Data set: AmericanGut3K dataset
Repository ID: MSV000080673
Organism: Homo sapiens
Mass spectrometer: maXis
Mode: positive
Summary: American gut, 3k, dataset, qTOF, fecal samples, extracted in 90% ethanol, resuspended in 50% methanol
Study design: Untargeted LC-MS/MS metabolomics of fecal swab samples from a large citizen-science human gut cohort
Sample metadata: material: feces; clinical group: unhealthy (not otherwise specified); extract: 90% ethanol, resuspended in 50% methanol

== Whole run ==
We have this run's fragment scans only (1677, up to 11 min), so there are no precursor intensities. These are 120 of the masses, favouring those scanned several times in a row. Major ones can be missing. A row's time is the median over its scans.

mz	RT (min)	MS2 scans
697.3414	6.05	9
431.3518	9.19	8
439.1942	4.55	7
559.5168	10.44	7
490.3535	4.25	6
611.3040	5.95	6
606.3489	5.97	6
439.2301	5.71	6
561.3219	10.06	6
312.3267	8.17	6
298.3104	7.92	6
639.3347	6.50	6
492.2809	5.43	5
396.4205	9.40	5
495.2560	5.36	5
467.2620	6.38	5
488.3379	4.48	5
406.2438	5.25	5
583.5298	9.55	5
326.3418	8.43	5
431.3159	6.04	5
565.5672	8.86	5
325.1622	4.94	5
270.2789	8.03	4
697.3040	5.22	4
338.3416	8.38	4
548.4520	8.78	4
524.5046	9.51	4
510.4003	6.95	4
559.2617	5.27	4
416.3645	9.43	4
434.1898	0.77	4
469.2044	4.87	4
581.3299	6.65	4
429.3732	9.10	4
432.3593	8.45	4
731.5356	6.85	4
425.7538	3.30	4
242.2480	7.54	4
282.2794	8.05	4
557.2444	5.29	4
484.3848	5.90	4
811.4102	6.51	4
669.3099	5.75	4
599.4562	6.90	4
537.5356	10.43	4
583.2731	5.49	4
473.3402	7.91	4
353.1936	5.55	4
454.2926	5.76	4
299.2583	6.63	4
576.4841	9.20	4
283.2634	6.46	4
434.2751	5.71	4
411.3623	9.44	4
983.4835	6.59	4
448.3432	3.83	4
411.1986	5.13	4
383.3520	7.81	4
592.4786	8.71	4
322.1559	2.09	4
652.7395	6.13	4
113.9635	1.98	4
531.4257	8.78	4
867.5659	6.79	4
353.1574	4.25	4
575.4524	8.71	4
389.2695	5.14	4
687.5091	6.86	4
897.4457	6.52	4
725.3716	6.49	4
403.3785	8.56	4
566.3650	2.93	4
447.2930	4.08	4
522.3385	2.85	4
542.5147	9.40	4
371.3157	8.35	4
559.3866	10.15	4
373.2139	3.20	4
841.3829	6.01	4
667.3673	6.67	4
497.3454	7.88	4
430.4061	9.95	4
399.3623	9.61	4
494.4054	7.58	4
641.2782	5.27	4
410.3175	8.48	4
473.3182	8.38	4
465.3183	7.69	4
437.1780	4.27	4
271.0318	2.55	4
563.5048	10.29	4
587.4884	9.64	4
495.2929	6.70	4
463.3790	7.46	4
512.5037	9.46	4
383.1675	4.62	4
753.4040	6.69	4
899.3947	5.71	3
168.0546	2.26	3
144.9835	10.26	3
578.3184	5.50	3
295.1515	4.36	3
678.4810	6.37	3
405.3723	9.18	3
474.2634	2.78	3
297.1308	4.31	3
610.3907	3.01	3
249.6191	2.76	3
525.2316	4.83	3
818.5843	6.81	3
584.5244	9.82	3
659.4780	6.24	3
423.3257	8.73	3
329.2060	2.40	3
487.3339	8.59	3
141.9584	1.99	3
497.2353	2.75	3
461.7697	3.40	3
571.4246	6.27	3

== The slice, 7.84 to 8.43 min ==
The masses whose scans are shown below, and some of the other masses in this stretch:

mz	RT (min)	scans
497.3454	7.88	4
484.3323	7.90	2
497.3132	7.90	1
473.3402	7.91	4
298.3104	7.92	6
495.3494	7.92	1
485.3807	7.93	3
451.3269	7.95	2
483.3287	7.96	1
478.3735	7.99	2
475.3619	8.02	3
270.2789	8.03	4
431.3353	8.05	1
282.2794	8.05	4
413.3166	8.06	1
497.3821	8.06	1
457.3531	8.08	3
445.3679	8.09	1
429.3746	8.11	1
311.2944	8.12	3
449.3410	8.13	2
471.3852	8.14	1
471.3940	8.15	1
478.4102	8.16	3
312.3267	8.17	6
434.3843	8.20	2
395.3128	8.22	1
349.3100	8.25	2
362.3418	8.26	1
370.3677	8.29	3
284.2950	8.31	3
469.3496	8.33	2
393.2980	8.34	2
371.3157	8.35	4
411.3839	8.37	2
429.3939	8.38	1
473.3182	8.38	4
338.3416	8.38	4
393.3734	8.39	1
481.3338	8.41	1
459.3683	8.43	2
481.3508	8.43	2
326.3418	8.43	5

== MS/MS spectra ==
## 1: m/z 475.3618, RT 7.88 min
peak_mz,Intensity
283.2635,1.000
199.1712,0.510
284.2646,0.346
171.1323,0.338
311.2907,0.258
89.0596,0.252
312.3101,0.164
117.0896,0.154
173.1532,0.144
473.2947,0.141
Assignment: Ion formula probably C26H51O7+.

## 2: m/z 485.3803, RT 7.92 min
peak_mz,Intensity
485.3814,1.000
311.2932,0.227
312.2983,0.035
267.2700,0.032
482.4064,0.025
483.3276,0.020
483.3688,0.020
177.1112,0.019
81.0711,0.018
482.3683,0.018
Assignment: Ion formula probably C28H53O6+. A better scan would help confirm this.
Structure candidates for C28H52O6 [M+H]+, most likely first:
  0.20 C=C(C)C(=O)OCCOCCOCCOC(=O)CCCCCCCCCCCCCCCCC
  0.80 something else
Fragment ions:
  311.2932 C20H39O2+
  485.3814 C28H53O6+ precursor

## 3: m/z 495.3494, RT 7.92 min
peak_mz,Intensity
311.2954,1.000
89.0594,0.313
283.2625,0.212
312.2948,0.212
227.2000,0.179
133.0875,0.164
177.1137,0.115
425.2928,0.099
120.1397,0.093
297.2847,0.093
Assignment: Ion formula probably C32H47O4+. A better scan would help confirm this.
Fragment ions:
  227.2000 C14H27O2+
  283.2625 C18H35O2+
  311.2954 C20H39O2+

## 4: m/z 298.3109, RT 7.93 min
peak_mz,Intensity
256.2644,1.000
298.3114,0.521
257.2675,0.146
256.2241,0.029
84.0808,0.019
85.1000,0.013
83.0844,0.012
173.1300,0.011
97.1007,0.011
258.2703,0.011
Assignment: C19H40NO+; most likely C19H39NO as [M+H]+. No structure assigned. Class: Fatty Acyls.
Structure candidates for C19H39NO [M+H]+, most likely first:
  0.15 Hexadecanoic acid propylamide, CCCCCCCCCCCCCCCC(=O)NCCC
  0.09 Palmitoylisopropylamide, CCCCCCCCCCCCCCCC(=O)NC(C)C
  0.76 something else
Fragment ions:
  256.2644 C16H34NO+ loss of C3H6
  298.3114 C19H40NO+ precursor

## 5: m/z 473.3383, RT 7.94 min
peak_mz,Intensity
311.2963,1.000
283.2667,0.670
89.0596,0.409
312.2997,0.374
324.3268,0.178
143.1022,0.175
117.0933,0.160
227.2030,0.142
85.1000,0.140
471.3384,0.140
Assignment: Ion formula probably C28H45N2O4+.

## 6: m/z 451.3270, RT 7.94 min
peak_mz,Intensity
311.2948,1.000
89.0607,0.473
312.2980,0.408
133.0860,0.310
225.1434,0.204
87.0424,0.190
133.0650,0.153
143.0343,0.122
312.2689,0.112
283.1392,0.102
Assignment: Small ions: 133.0860 C6H13O3+. Formula: undetermined. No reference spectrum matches.

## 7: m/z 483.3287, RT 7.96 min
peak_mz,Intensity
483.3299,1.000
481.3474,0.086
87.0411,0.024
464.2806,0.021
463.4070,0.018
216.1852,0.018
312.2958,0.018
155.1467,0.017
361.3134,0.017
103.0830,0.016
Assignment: Ion formula probably C25H48NaO7+. Another ion of the same compound would help confirm this.

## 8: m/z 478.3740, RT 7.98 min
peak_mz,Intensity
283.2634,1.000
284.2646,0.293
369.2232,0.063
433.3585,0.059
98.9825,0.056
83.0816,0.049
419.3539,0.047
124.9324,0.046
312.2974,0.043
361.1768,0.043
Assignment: Ion formula probably C25H52NO7+. Another ion of the same compound would help confirm this.
Fragment ions:
  283.2634 C18H35O2+

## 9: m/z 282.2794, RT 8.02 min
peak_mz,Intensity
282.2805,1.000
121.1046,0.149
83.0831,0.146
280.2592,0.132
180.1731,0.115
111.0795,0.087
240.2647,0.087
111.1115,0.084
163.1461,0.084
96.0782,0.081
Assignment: Ion formula probably C18H36NO+.

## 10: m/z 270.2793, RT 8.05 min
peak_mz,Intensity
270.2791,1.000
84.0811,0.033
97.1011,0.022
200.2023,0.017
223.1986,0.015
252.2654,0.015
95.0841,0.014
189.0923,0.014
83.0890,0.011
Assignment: The ion is C17H36NO+. A better scan would help confirm this.

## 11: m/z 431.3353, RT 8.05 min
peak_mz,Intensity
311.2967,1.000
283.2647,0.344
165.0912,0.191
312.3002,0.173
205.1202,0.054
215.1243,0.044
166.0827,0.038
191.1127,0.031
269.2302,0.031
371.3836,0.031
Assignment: The ion is C24H47O6+. A better scan would help confirm this.

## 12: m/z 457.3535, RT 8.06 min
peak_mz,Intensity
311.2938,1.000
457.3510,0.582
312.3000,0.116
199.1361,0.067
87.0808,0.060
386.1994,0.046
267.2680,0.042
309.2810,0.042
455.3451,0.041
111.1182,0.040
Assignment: Ion formula probably C26H49O6+. A better scan would help confirm this.
Fragment ions:
  87.0808 C5H11O+
  267.2680 C18H35O+
  311.2938 C20H39O2+

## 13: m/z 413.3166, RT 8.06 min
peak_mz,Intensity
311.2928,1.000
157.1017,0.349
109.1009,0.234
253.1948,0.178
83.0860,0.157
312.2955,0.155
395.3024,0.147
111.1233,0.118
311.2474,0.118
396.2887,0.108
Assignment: Ion formula probably C26H41N2O2+.
Fragment ions:
  83.0860 C6H11+
  109.1009 C8H13+
  157.1017 C12H13+
  253.1948 C19H25+
  311.2474 C21H31N2+
  395.3024 C26H39N2O+ loss of H2O
  396.2887 C26H38NO2+ loss of NH3

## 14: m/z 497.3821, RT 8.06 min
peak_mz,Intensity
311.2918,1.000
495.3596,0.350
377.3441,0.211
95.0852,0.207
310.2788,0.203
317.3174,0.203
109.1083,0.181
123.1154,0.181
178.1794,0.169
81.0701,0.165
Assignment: Losses from the precursor: C6H12O6 to 317.3174. Small ions: 95.0852 C7H11+, 81.0701 C6H9+. Formula: undetermined. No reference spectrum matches.

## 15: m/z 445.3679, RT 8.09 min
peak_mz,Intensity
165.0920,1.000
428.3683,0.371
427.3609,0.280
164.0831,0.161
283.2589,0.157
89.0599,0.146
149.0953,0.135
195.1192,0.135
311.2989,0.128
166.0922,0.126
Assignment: The ion is C29H49O3+. A better scan would help confirm this.

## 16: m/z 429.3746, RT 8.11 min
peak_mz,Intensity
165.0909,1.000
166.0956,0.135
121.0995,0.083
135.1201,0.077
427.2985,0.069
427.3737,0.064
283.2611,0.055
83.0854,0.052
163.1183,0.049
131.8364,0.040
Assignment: The ion is C29H49O2+. A better scan would help confirm this.
Fragment ions:
  83.0854 C6H11+
  165.0909 C10H13O2+
  283.2611 C18H35O2+

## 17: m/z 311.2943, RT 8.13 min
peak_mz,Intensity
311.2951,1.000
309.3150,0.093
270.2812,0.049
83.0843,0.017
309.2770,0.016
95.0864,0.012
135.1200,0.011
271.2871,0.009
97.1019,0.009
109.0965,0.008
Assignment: C20H39O2+; most likely C20H38O2 as [M+H]+. No structure assigned.

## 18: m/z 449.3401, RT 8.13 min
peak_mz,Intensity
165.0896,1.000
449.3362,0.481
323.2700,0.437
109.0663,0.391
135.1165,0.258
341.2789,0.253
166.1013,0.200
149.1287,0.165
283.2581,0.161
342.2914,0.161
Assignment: Ion formula probably C29H46NaO2+. Another ion of the same compound would help confirm this.

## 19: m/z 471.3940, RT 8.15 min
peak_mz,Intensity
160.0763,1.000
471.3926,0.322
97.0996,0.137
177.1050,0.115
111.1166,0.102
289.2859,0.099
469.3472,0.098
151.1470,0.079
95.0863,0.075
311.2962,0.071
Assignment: Likely N-arachinoyl-5-hydroxytryptamide, CCCCCCCCCCCCCCCCCCCC(=O)NCCc1c[nH]c2ccc(O)cc12 or a close isomer (C30H50N2O2, [M+H]+). Class: Indoles and derivatives.
Fragment ions:
  95.0863 C7H11+
  111.1166 C8H15+
  151.1470 C11H19+
  160.0763 C10H10NO+
  289.2859 C16H37N2O2+
  471.3926 C30H51N2O2+ precursor

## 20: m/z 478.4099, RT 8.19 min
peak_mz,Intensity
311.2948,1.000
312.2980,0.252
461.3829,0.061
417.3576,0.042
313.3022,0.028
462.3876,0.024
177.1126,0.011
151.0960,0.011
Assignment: The ion is C26H56NO6+. Much of the strong signal is not assigned to this ion.

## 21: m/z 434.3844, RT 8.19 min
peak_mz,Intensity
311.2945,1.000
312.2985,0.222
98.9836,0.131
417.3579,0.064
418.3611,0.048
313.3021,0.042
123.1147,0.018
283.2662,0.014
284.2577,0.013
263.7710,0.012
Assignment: The ion is C24H52NO5+. Much of the strong signal is not assigned to this ion.

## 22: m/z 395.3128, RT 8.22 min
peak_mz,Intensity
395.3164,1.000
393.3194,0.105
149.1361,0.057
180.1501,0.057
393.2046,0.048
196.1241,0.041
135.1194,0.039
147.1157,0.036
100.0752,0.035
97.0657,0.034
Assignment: Ion formula probably C24H43O4+. A better scan would help confirm this.

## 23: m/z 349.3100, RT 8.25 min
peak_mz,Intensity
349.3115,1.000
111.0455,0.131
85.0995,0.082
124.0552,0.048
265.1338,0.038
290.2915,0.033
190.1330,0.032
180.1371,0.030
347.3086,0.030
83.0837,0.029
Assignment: Ion formula probably C23H41O2+. A better scan would help confirm this.

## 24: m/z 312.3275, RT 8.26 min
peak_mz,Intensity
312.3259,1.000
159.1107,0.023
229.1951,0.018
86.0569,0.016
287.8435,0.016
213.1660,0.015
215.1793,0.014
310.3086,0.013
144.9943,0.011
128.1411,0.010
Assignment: Ion formula probably C20H42NO+. A better scan would help confirm this.

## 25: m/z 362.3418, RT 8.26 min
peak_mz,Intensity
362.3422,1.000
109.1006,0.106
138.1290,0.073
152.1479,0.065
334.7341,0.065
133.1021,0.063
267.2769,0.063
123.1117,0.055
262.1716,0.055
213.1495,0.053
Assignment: The ion is C24H44NO+.

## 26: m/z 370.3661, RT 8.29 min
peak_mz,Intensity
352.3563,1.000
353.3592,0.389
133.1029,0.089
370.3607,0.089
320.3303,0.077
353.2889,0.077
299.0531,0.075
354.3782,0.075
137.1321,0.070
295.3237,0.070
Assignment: Ion formula probably C23H48NO2+.
Fragment ions:
  137.1321 C10H17+
  320.3303 C22H42N+
  352.3563 C23H46NO+ loss of H2O

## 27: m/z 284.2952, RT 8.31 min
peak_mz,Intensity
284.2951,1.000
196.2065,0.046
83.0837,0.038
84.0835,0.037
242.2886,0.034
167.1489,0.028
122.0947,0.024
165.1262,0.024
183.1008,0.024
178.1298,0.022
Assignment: C18H38NO+; most likely C18H37NO as [M+H]+. No structure assigned.

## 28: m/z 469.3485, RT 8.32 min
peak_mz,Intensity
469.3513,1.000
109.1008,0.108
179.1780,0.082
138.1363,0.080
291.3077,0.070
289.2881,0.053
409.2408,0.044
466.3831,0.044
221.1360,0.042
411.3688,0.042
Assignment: Small ions: 109.1008 C8H13+. Formula: undetermined. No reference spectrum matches.

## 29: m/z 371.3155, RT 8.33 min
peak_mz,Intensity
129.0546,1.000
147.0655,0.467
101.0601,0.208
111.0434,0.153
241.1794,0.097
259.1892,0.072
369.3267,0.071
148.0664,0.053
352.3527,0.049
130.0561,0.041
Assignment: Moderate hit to Di(2-ethylhexyl) adipate, CCCCC(CC)COC(=O)CCCCC(=O)OCC(CC)CCCC; C22H42O4 as [M+H]+. The formula is firmer than the structure. Class: Lipids and lipid-like molecules > Fatty Acyls.
Fragment ions:
  101.0601 C5H9O2+
  111.0434 C6H7O2+
  129.0546 C6H9O3+
  147.0655 C6H11O4+
  241.1794 C14H25O3+
  259.1892 C14H27O4+

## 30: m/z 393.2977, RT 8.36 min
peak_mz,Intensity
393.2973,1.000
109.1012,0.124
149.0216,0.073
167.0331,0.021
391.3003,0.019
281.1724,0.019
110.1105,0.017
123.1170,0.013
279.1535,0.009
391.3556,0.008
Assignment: Appears at about the same time as scan 29, and together they fit one molecule, C22H42O4, as [M+H]+ there and [M+Na]+ here. That would make the ion C22H42NaO4+.
Fragment ions:
  109.1012 C8H13+
  123.1170 C9H15+
  281.1724 C14H26NaO4+
  393.2973 C22H42NaO4+ precursor

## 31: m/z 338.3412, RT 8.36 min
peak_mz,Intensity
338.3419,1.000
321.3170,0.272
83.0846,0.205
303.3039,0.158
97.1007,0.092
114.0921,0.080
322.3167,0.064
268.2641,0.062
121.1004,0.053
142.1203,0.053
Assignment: The ion is C22H44NO+.
Fragment ions:
  83.0846 C6H11+
  97.1007 C7H13+
  114.0921 C6H12NO+
  121.1004 C9H13+
  268.2641 C17H34NO+ loss of C5H10
  303.3039 C22H39+ loss of H2O + NH3
  338.3419 C22H44NO+ precursor

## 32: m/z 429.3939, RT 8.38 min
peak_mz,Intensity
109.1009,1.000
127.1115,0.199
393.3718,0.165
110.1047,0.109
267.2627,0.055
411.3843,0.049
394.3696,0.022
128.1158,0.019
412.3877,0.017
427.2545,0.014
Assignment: C26H53O4+; most likely C26H52O4 as [M+H]+. No structure assigned. Class: Fatty Acyls.
Fragment ions:
  109.1009 C8H13+
  127.1115 C8H15O+
  393.3718 C26H49O2+ loss of 2 H2O
  411.3843 C26H51O3+ loss of H2O

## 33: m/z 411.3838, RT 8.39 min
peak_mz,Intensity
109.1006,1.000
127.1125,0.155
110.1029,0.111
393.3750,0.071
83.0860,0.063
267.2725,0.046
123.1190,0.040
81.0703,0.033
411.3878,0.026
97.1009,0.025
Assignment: Comes out with scan 32, and together they fit one molecule, C26H52O4, as [M+H]+ there and [M+H-H2O]+ here. That would make the ion C26H51O3+.
Fragment ions:
  83.0860 C6H11+
  109.1006 C8H13+
  127.1125 C8H15O+

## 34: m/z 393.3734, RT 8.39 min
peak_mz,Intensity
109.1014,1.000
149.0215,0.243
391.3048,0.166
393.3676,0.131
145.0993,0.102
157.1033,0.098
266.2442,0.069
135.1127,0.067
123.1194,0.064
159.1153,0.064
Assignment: The ion is C26H49O2+. A better scan would help confirm this.
Fragment ions:
  109.1014 C8H13+
  393.3676 C26H49O2+ precursor

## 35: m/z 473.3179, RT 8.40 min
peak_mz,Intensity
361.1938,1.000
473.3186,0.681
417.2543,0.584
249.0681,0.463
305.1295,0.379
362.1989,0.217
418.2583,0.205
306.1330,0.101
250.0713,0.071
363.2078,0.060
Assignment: C29H46O3P+; most likely C29H45O3P as [M+H]+. No structure assigned. Class: Benzene and substituted derivatives.
Structure candidates for C29H45O3P [M+H]+, most likely first:
  0.25 CC(C)(C)c1ccc(OP(C)(=O)Oc2ccc(C(C)(C)C)cc2C(C)(C)C)c(C(C)(C)C)c1
  0.14 bis(2,4-ditert-butylphenyl) methyl phosphite, COP(Oc1ccc(C(C)(C)C)cc1C(C)(C)C)Oc1ccc(C(C)(C)C)cc1C(C)(C)C
  0.11 Cc1cc(C(C)(C)C)c(OP(O)Oc2ccc(C(C)(C)C)cc2C(C)(C)C)c(C(C)(C)C)c1
  0.50 something else
Fragment ions:
  305.1295 C17H22O3P+
  361.1938 C21H30O3P+
  363.2078 C21H32O3P+
  417.2543 C25H38O3P+ loss of C4H8
  473.3186 C29H46O3P+ precursor

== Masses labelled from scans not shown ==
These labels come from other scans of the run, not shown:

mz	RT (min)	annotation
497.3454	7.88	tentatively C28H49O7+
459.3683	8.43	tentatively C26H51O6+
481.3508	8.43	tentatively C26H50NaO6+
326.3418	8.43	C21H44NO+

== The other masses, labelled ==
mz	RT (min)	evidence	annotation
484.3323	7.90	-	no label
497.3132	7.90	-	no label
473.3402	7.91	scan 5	tentatively C28H45N2O4+
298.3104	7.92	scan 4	probably C19H39NO [M+H]+
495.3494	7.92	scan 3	tentatively C32H47O4+
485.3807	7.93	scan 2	tentatively C28H53O6+
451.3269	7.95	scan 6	no label
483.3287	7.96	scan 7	tentatively C25H48NaO7+
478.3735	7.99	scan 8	tentatively C25H52NO7+
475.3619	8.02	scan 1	tentatively C26H51O7+
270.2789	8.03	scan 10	probably C17H36NO+
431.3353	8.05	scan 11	probably C24H47O6+
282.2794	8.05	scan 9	tentatively C18H36NO+
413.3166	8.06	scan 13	tentatively C26H41N2O2+
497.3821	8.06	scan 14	no label
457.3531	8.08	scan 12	tentatively C26H49O6+
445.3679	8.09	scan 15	probably C29H49O3+
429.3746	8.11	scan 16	probably C29H49O2+
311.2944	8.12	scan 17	probably C20H38O2 [M+H]+
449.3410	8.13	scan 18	tentatively C29H46NaO2+
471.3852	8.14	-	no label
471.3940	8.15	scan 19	likely N-arachinoyl-5-hydroxytryptamide or an isomer, C30H50N2O2 [M+H]+
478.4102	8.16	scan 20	probably C26H56NO6+ (the spectrum may be mixed)
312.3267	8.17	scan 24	tentatively C20H42NO+
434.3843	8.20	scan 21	probably C24H52NO5+ (the spectrum may be mixed)
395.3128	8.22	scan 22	tentatively C24H43O4+
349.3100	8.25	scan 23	tentatively C23H41O2+
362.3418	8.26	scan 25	probably C24H44NO+
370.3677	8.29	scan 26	tentatively C23H48NO2+
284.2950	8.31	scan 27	probably C18H37NO [M+H]+
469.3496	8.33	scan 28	no label
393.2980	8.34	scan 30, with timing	probably [M+Na]+ of the molecule that gives 371.3157 (tentatively Di(2-ethylhexyl) adipate or an isomer), usually a lab contaminant
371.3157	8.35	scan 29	tentatively Di(2-ethylhexyl) adipate or an isomer, C22H42O4 [M+H]+, usually a lab contaminant
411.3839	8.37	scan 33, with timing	probably [M+H-H2O]+ of the molecule that gives 429.3939 (C26H52O4)
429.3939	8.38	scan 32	probably C26H52O4 [M+H]+
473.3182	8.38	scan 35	probably C29H45O3P [M+H]+
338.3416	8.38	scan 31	C22H44NO+
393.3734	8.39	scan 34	probably C26H49O2+
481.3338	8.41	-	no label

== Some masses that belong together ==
- At 8.35 min, 2 masses probably come from one molecule, tentatively Di(2-ethylhexyl) adipate or an isomer (C22H42O4), usually a lab contaminant: 371.3157 [M+H]+ and 393.2980 [M+Na]+.
- At 8.38 min, 2 masses probably come from one molecule, C26H52O4: 429.3939 [M+H]+ and 411.3839 [M+H-H2O]+.